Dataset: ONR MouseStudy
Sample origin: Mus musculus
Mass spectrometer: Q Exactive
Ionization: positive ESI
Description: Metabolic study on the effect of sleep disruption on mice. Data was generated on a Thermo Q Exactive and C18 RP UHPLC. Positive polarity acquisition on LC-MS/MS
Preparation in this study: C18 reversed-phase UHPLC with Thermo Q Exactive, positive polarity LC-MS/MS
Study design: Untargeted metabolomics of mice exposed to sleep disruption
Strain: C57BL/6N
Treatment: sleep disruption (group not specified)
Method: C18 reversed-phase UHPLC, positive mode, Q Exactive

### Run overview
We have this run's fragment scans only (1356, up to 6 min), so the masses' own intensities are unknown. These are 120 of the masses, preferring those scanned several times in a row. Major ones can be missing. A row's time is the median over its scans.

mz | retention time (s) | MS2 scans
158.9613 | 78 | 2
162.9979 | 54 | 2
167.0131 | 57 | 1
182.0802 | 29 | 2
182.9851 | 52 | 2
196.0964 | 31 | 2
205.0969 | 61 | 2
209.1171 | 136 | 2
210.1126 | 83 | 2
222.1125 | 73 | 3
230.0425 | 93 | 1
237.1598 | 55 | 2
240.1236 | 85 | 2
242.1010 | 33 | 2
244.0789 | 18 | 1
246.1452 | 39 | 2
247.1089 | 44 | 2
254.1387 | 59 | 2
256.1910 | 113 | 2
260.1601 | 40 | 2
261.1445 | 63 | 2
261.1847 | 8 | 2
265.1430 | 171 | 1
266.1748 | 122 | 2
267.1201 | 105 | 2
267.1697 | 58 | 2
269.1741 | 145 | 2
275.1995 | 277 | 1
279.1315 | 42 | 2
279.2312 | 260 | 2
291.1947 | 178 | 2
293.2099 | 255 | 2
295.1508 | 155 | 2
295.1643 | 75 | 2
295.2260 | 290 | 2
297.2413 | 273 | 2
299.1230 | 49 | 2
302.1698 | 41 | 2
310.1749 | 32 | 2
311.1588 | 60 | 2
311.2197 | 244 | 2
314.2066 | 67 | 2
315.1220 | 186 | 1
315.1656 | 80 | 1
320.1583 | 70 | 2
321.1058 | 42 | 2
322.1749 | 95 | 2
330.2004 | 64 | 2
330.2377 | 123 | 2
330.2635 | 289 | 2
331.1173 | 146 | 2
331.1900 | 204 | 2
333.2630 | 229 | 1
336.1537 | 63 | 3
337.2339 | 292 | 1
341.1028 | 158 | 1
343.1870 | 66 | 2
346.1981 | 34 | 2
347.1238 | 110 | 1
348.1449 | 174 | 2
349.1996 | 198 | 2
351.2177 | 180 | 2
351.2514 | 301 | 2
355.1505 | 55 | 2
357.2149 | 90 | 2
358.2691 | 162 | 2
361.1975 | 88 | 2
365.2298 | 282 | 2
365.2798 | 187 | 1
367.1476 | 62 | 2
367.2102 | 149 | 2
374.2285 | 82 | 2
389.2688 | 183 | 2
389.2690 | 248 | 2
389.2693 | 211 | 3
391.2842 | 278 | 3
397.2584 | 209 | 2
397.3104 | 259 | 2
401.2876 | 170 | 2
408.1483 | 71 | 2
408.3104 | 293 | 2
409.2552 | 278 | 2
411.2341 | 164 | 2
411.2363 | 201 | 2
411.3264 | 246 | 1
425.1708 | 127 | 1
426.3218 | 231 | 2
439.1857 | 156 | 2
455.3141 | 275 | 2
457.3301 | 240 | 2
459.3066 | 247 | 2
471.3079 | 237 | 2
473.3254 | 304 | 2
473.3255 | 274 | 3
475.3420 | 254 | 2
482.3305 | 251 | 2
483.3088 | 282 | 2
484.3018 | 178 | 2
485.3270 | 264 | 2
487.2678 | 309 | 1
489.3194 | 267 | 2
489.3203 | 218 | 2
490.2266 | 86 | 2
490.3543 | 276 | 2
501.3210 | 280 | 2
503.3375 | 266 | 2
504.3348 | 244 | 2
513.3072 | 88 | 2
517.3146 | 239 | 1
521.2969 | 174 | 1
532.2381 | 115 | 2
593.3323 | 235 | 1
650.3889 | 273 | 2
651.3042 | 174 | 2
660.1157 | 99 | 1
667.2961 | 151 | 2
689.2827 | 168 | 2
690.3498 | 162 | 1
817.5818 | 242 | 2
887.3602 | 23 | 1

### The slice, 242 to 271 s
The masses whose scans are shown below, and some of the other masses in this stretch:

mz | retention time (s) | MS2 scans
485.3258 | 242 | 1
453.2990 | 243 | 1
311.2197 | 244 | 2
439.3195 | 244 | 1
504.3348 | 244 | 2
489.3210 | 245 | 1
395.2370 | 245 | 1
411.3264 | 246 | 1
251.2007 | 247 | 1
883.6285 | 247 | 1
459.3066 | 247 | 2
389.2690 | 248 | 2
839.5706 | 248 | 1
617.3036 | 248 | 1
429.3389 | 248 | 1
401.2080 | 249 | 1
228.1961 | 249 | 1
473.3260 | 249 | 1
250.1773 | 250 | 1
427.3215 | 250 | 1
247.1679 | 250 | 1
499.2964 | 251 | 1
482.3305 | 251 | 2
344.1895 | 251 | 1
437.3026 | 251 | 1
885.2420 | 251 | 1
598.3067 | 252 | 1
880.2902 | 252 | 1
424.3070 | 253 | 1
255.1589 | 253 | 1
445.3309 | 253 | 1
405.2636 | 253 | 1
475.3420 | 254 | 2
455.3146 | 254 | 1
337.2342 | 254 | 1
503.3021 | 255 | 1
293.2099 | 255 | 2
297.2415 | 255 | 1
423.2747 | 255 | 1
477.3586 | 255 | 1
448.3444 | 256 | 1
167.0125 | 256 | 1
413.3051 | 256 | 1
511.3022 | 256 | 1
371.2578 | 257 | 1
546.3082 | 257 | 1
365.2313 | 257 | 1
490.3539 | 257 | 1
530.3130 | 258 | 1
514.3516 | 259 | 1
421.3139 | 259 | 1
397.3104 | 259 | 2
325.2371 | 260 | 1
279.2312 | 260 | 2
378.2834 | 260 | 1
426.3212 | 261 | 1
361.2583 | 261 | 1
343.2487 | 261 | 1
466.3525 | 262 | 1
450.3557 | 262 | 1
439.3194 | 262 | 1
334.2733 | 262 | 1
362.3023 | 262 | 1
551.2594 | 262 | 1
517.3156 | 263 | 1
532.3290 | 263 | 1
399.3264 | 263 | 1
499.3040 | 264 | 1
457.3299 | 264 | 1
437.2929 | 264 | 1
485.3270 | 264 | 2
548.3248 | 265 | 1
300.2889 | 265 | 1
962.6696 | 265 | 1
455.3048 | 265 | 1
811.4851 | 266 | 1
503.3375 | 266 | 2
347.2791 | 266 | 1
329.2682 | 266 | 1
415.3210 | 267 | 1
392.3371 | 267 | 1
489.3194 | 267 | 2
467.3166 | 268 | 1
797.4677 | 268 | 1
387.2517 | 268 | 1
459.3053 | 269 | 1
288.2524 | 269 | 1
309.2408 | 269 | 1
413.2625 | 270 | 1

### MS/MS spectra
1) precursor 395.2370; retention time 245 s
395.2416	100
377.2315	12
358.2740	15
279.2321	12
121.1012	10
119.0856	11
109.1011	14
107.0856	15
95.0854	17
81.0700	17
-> Low-mass fragments fit 119.0856 C9H11+, 109.1011 C8H13+, 107.0856 C8H11+, 95.0854 C7H11+, 81.0700 C6H9+.

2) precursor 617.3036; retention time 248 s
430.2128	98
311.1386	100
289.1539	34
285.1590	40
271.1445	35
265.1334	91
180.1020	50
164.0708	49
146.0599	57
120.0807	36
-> Low-mass fragments fit 120.0807 C8H10N+. Commonly read as 120.0807 (phenylalanine immonium), though other structures fit.

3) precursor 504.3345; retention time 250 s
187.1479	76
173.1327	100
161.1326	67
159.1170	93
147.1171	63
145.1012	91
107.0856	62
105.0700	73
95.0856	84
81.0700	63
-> Best ion formula, uncertain: C29H46NO6+.

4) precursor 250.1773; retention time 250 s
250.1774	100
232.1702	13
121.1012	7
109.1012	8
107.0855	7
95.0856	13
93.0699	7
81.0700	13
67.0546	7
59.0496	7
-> C13H25NNaO2+; most likely C13H25NO2 as [M+Na]+. No structure assigned. This ion alone may not settle the call.

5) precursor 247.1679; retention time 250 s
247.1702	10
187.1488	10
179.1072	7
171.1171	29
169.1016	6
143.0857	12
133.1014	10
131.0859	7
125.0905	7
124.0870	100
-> Best ion formula, uncertain: C16H23O2+. A better scan would help confirm this.

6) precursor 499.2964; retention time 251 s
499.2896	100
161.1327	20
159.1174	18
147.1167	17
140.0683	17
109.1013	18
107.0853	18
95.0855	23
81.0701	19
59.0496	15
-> Low-mass fragments fit 161.1327 C12H17+, 159.1174 C12H15+, 107.0853 C8H11+, 95.0855 C7H11+, 81.0701 C6H9+.

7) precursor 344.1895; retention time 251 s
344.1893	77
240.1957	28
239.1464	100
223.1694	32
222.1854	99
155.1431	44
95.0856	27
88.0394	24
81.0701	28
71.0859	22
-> C17H30NO4S+; most likely C17H29NO4S as [M+H]+. No structure assigned. Class: Carboxylic acids and derivatives.

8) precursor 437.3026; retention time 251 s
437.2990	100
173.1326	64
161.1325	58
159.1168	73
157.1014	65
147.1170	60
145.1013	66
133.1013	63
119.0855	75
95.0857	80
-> Ranked ion formulas (unconfirmed): C24H41N2O5+ 0.17. Low-mass fragments fit 159.1168 C12H15+, 157.1014 C12H13+, 145.1013 C11H13+, 119.0855 C9H11+, 95.0857 C7H11+.

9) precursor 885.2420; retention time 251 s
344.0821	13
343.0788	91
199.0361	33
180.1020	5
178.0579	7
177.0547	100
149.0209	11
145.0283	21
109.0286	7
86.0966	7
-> Tentatively COc1cc(C=CC(=O)OCC2OC(COC(C)=O)(OC3OC(COC(C)=O)C(O)C(OC(C)=O)C3OC(C)=O)C(OC(=O)C=Cc3ccc(O)c(OC)c3)C2O)ccc1O or a related isomer (C40H46O21, [M+Na]+).

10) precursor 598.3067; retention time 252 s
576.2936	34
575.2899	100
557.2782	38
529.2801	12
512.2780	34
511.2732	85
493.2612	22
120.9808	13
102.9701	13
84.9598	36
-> Unassigned.

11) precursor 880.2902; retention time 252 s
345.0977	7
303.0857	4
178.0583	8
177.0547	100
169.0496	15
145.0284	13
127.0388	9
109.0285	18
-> Elutes with scan 9, and together they fit one molecule, C40H46O21, as [M+Na]+ there and [M+NH4]+ here. Tentatively COc1cc(C=CC(=O)OCC2OC(COC(C)=O)(OC3OC(COC(C)=O)C(O)C(OC(C)=O)C3OC(C)=O)C(OC(=O)C=Cc3ccc(O)c(OC)c3)C2O)ccc1O or a related isomer (C40H46O21, [M+NH4]+). Class: Carboxylic acids and derivatives.

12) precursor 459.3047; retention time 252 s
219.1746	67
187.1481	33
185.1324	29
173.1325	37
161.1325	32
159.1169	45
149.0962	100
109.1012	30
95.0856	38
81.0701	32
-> Ranked ion formulas (unconfirmed): C23H43N2O7+ 0.30; C28H44O3P+ 0.12. Low-mass fragments fit 173.1325 C13H17+, 161.1325 C12H17+, 159.1169 C12H15+, 95.0856 C7H11+, 81.0701 C6H9+.

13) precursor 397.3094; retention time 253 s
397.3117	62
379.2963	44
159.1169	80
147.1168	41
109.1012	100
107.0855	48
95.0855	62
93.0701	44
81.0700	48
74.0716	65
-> Low-mass fragments fit 159.1169 C12H15+, 109.1012 C8H13+, 107.0855 C8H11+, 95.0855 C7H11+, 74.0716 C2H8N3+.

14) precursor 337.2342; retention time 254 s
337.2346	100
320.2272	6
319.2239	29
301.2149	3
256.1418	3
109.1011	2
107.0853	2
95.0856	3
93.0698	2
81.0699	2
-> C18H34NaO4+; most likely C18H34O4 as [M+Na]+. No structure assigned.

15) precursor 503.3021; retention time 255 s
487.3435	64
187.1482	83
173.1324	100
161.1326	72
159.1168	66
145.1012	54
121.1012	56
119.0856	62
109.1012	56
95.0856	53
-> C29H43O7+; most likely C29H42O7 as [M+H]+. No structure assigned.

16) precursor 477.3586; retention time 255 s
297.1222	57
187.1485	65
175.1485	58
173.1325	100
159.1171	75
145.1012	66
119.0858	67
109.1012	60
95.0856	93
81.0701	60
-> Best ion formula, uncertain: C29H49O5+. A better scan would help confirm this.

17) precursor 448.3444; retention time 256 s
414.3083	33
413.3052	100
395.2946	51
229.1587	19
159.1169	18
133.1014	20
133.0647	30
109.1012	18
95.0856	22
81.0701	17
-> Best ion formula, uncertain: C27H46NO4+. A better scan would help confirm this.

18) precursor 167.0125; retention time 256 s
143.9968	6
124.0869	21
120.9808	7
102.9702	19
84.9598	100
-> Reads as calcium adduct ion (CaC5H7N2O2+).

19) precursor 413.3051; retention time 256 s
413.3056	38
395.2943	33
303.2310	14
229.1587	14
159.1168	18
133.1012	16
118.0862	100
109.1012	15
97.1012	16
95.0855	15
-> Composition C27H41O3+; not identified further.
Chance of each structure for C27H40O3 [M+H]+:
  Calcipotriol, C=C1C(=CC=C2CCCC3(C)C2CCC3C(C)C=CC(O)C2CC2)CC(O)CC1O 0.10
  not listed 0.90

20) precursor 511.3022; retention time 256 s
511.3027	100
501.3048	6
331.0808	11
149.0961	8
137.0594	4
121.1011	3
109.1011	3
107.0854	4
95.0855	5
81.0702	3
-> C29H44NaO6+; most likely C29H44O6 as [M+Na]+. No structure assigned.

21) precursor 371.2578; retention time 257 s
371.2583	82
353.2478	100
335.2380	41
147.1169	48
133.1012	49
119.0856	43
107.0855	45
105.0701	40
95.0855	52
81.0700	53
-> Losses from the precursor: H2O to 353.2478, 2 H2O to 335.2380. Low-mass fragments fit 147.1169 C11H15+, 119.0856 C9H11+, 107.0855 C8H11+, 95.0855 C7H11+, 81.0700 C6H9+.

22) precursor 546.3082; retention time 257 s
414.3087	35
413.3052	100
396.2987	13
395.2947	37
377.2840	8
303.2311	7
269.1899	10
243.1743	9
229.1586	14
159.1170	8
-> Best ion formula, uncertain: C27H48NO8S+.

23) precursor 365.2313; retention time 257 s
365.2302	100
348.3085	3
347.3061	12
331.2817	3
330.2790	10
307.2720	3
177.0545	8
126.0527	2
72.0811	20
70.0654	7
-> Low-mass fragments fit 72.0811 C4H10N+, 70.0654 C4H8N+. Commonly read as 70.0654 (proline immonium), though other structures fit.

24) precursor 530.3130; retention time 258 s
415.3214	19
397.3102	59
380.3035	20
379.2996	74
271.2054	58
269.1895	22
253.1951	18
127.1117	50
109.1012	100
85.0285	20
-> Low-mass fragments fit 109.1012 C8H13+, 85.0285 C4H5O2+.

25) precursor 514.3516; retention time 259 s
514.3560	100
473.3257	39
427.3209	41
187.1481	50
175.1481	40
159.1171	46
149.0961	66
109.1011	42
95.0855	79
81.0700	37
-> Best ion formula, uncertain: C31H48NO5+. This ion alone may not settle the call.

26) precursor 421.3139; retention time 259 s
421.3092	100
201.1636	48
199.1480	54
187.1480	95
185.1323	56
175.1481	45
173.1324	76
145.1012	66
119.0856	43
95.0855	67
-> Ranked ion formulas (unconfirmed): C22H45O7+ 0.69. Top candidate: [M+H]+ of C22H44O7. Low-mass fragments fit 173.1324 C13H17+, 145.1012 C11H13+, 119.0856 C9H11+, 95.0855 C7H11+.

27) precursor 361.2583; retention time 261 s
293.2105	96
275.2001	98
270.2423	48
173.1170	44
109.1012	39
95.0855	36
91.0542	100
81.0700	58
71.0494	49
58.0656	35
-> A weak lead: FA 18:1;O4 methyl ester, C19H36O6, [M+H]+.

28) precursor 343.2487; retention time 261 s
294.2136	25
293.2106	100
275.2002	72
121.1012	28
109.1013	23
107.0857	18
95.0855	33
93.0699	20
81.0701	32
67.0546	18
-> Appears at about the same time as scan 27, and the two masses fit one molecule, C19H36O6, as [M+H]+ there and [M+H-H2O]+ here. The ion is then C19H35O5+.
Chance of each structure for C19H34O5 [M+H]+:
  13-Hydroxy-9-methoxy-10-oxo-11-octadecenoic acid, CCCCCC(O)C=CC(=O)C(CCCCCCCC(=O)O)OC 0.09
  not listed 0.91

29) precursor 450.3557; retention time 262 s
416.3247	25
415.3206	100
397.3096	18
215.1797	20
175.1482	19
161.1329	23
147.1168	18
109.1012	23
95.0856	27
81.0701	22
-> C27H48NO4+; most likely C27H44O4 as [M+NH4]+. No structure assigned.

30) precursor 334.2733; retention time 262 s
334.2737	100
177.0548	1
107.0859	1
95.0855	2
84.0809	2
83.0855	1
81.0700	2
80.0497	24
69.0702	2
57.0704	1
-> Tentatively 16-pyridin-1-ium-1-ylhexadecanoic acid, O=C(O)CCCCCCCCCCCCCCC[n+]1ccccc1 or a related isomer (C21H36NO2, [M]+).

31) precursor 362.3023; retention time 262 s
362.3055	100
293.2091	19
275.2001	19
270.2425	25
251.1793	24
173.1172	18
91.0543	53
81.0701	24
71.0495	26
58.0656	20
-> Best ion formula, uncertain: C23H40NO2+.

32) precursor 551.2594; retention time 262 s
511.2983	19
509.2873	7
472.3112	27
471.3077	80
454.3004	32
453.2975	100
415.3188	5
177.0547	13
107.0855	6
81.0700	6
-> Low-mass fragments fit 107.0855 C8H11+, 81.0700 C6H9+.

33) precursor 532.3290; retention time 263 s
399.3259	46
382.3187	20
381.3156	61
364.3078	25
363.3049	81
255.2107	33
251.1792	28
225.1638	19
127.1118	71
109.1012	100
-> Best ion formula, uncertain: C27H50NO7S+.

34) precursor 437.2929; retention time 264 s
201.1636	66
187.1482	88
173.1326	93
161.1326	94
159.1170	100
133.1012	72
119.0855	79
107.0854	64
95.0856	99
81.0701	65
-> Low-mass fragments fit 173.1326 C13H17+, 161.1326 C12H17+, 159.1170 C12H15+, 119.0855 C9H11+, 95.0856 C7H11+.

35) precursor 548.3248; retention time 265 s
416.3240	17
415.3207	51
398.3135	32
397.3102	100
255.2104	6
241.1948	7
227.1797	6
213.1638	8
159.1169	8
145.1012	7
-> C27H50NO8S+; most likely C27H46O8S as [M+NH4]+. No structure assigned.

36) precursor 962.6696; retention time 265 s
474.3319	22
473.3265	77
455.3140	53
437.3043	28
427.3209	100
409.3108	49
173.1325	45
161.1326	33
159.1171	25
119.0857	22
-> Low-mass fragments fit 173.1325 C13H17+, 161.1326 C12H17+, 159.1171 C12H15+, 119.0857 C9H11+.

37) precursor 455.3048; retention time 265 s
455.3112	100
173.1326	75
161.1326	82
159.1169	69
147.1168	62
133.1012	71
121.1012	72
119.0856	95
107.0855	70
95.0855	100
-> Ranked ion formulas (unconfirmed): C31H39N2O+ 0.50. Top candidate: [M+H]+ of C31H38N2O. Low-mass fragments fit 173.1326 C13H17+, 161.1326 C12H17+, 119.0856 C9H11+, 107.0855 C8H11+, 95.0855 C7H11+.

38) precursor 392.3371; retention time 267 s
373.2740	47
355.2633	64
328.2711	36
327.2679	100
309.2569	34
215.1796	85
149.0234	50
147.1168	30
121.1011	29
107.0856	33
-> C21H46NO5+; most likely C21H42O5 as [M+NH4]+. No structure assigned. A better scan would help confirm this.
Chance of each structure for C21H42O5 [M+NH4]+:
  10,13,15-trimethoxyoctadecanoic acid, CCCC(CC(CCC(CCCCCCCCC(=O)O)OC)OC)OC 0.04
  9,12,15-trimethoxyoctadecanoic acid, CCCC(CCC(CCC(CCCCCCCC(=O)O)OC)OC)OC 0.03
  6,9,12-trimethoxyoctadecanoic acid, CCCCCCC(CCC(CCC(CCCCC(=O)O)OC)OC)OC 0.03
  9,13,15-trimethoxyoctadecanoic acid, CCCC(CC(CCCC(CCCCCCCC(=O)O)OC)OC)OC 0.03
  not listed 0.87

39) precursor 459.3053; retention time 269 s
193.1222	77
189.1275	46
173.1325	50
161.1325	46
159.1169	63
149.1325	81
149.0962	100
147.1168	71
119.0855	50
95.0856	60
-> Best ion formula, uncertain: C26H44NaO5+. This ion alone may not settle the call.

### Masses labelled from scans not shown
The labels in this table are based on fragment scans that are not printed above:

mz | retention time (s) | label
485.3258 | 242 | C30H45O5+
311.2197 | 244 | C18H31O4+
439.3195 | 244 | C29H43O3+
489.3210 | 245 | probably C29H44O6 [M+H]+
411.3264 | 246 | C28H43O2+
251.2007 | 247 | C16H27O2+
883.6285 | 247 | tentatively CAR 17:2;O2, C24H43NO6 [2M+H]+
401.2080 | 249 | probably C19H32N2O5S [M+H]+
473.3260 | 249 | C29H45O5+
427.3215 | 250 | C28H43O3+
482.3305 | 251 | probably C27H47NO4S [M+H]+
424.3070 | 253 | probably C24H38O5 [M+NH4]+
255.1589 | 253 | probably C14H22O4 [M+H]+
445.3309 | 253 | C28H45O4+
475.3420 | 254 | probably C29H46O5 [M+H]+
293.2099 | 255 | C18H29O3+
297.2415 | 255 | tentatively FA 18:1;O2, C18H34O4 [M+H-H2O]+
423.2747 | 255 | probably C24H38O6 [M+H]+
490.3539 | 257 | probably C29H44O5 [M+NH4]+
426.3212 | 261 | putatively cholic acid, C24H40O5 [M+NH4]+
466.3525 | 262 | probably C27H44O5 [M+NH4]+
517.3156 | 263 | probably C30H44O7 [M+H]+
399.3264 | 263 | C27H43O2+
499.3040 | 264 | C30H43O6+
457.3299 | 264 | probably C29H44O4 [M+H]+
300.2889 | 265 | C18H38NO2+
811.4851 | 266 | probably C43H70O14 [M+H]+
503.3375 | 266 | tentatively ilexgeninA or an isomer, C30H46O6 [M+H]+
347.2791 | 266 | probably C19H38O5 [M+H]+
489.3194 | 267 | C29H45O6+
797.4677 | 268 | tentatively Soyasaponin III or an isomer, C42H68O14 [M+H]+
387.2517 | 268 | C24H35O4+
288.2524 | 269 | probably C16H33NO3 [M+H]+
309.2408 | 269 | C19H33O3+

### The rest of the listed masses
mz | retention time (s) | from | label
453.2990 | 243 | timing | probably [M+H-2H2O]+ of the molecule that gives 489.3210 (C29H44O6)
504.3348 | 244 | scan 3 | tentatively C29H46NO6+
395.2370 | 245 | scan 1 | unknown
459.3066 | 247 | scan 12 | unknown
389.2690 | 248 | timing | probably [M+H-H2O]+ of the molecule that gives 424.3070 (C24H38O5)
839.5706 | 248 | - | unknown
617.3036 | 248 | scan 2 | unknown
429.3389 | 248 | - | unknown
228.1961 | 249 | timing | probably [M+H]+ of the molecule that gives 250.1773 (C13H25NO2)
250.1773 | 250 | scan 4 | probably C13H25NO2 [M+Na]+
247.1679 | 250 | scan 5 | tentatively C16H23O2+
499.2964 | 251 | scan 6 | unknown
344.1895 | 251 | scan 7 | probably C17H29NO4S [M+H]+
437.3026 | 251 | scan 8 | unknown
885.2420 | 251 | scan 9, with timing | probably [M+Na]+ of the molecule that gives 880.2902 (C40H46O21)
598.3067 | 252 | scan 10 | unknown
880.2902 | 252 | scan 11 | tentatively COc1cc(C=CC(=O)OCC2OC(COC(C)=O)(OC3OC(COC(C)=O)C(O)C(OC(C)=O)C3OC(C)=O)C(OC(=O)C=Cc3ccc(O)c(OC)c3)C2O)ccc1O or an isomer, C40H46O21 [M+NH4]+
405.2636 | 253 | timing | probably [M+H-H2O]+ of the molecule that gives 423.2747 (C24H38O6)
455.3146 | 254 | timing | probably [M+H-H2O]+ of the molecule that gives 490.3539 (C29H44O5)
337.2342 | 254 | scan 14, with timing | probably [M+Na]+ of the molecule that gives 297.2415 (tentatively FA 18:1;O2)
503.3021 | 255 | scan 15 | probably C29H42O7 [M+H]+
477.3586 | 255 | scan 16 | tentatively C29H49O5+
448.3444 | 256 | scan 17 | tentatively C27H46NO4+
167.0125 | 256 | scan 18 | probably a calcium adduct ion
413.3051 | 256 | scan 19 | C27H41O3+
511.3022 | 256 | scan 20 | probably C29H44O6 [M+Na]+
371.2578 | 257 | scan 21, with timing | probably [M+H-2H2O]+ of the molecule that gives 424.3070 (C24H38O5)
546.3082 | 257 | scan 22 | tentatively C27H48NO8S+
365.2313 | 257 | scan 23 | unknown
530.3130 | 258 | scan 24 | unknown
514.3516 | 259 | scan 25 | tentatively C31H48NO5+
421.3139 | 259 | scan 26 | unknown
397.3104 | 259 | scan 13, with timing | probably [M+H-2H2O]+ of the molecule that gives 450.3557 (C27H44O4)
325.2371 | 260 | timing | probably [M+H-2H2O]+ of the molecule that gives 361.2583 (tentatively FA 18:1;O4 methyl ester)
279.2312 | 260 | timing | probably [M+H-2H2O]+ of the molecule that gives 297.2415 (tentatively FA 18:1;O2)
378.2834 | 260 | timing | probably [M+NH4]+ of the molecule that gives 361.2583 (tentatively FA 18:1;O4 methyl ester)
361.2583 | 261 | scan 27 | tentatively FA 18:1;O4 methyl ester, C19H36O6 [M+H]+
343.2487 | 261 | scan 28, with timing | probably [M+H-H2O]+ of the molecule that gives 361.2583 (tentatively FA 18:1;O4 methyl ester)
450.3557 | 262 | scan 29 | probably C27H44O4 [M+NH4]+
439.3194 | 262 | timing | probably [M+H-H2O]+ of the molecule that gives 457.3299 (C29H44O4)
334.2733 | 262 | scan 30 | tentatively 16-pyridin-1-ium-1-ylhexadecanoic acid or an isomer, C21H36NO2 [M]+
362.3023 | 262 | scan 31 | tentatively C23H40NO2+
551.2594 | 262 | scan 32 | unknown
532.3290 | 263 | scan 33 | tentatively C27H50NO7S+
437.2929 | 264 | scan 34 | unknown
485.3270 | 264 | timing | probably [M+H-H2O]+ of the molecule that gives 503.3375 (tentatively ilexgeninA or an isomer)
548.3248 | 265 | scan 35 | probably C27H46O8S [M+NH4]+
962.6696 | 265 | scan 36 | unknown
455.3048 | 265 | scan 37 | unknown
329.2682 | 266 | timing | probably [M+H-H2O]+ of the molecule that gives 347.2791 (C19H38O5)
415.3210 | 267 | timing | probably [M+H-H2O]+ of the molecule that gives 450.3557 (C27H44O4)
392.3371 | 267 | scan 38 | probably C21H42O5 [M+NH4]+
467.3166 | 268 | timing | probably [M+H-2H2O]+ of the molecule that gives 503.3375 (tentatively ilexgeninA or an isomer)
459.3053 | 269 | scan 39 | tentatively C26H44NaO5+
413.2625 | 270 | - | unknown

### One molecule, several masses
- At 245 s, 2 masses probably come from one molecule, C29H44O6: 489.3210 [M+H]+ and 453.2990 [M+H-2H2O]+.
- At 250 s, 2 masses probably come from one molecule, C13H25NO2: 250.1773 [M+Na]+ and 228.1961 [M+H]+.
- At 252 s, 2 masses probably come from one molecule, tentatively COc1cc(C=CC(=O)OCC2OC(COC(C)=O)(OC3OC(COC(C)=O)C(O)C(OC(C)=O)C3OC(C)=O)C(OC(=O)C=Cc3ccc(O)c(OC)c3)C2O)ccc1O or an isomer (C40H46O21): 880.2902 [M+NH4]+ and 885.2420 [M+Na]+.
- At 253 s, 3 masses probably come from one molecule, C24H38O5: 424.3070 [M+NH4]+, 389.2690 [M+H-H2O]+ and 371.2578 [M+H-2H2O]+.
- At 255 s, 3 masses probably come from one molecule, tentatively FA 18:1;O2 (C18H34O4): 297.2415 [M+H-H2O]+, 337.2342 [M+Na]+ and 279.2312 [M+H-2H2O]+.
- At 255 s, 2 masses probably come from one molecule, C24H38O6: 423.2747 [M+H]+ and 405.2636 [M+H-H2O]+.
- At 257 s, 2 masses probably come from one molecule, C29H44O5: 490.3539 [M+NH4]+ and 455.3146 [M+H-H2O]+.
- At 261 s, 4 masses probably come from one molecule, tentatively FA 18:1;O4 methyl ester (C19H36O6): 361.2583 [M+H]+, 378.2834 [M+NH4]+, 343.2487 [M+H-H2O]+ and 325.2371 [M+H-2H2O]+.
- At 262 s, 3 masses probably come from one molecule, C27H44O4: 450.3557 [M+NH4]+, 415.3210 [M+H-H2O]+ and 397.3104 [M+H-2H2O]+.
- At 264 s, 2 masses probably come from one molecule, C29H44O4: 457.3299 [M+H]+ and 439.3194 [M+H-H2O]+.
- At 266 s, 3 masses probably come from one molecule, tentatively ilexgeninA or an isomer (C30H46O6): 503.3375 [M+H]+, 485.3270 [M+H-H2O]+ and 467.3166 [M+H-2H2O]+.
- At 266 s, 2 masses probably come from one molecule, C19H38O5: 347.2791 [M+H]+ and 329.2682 [M+H-H2O]+.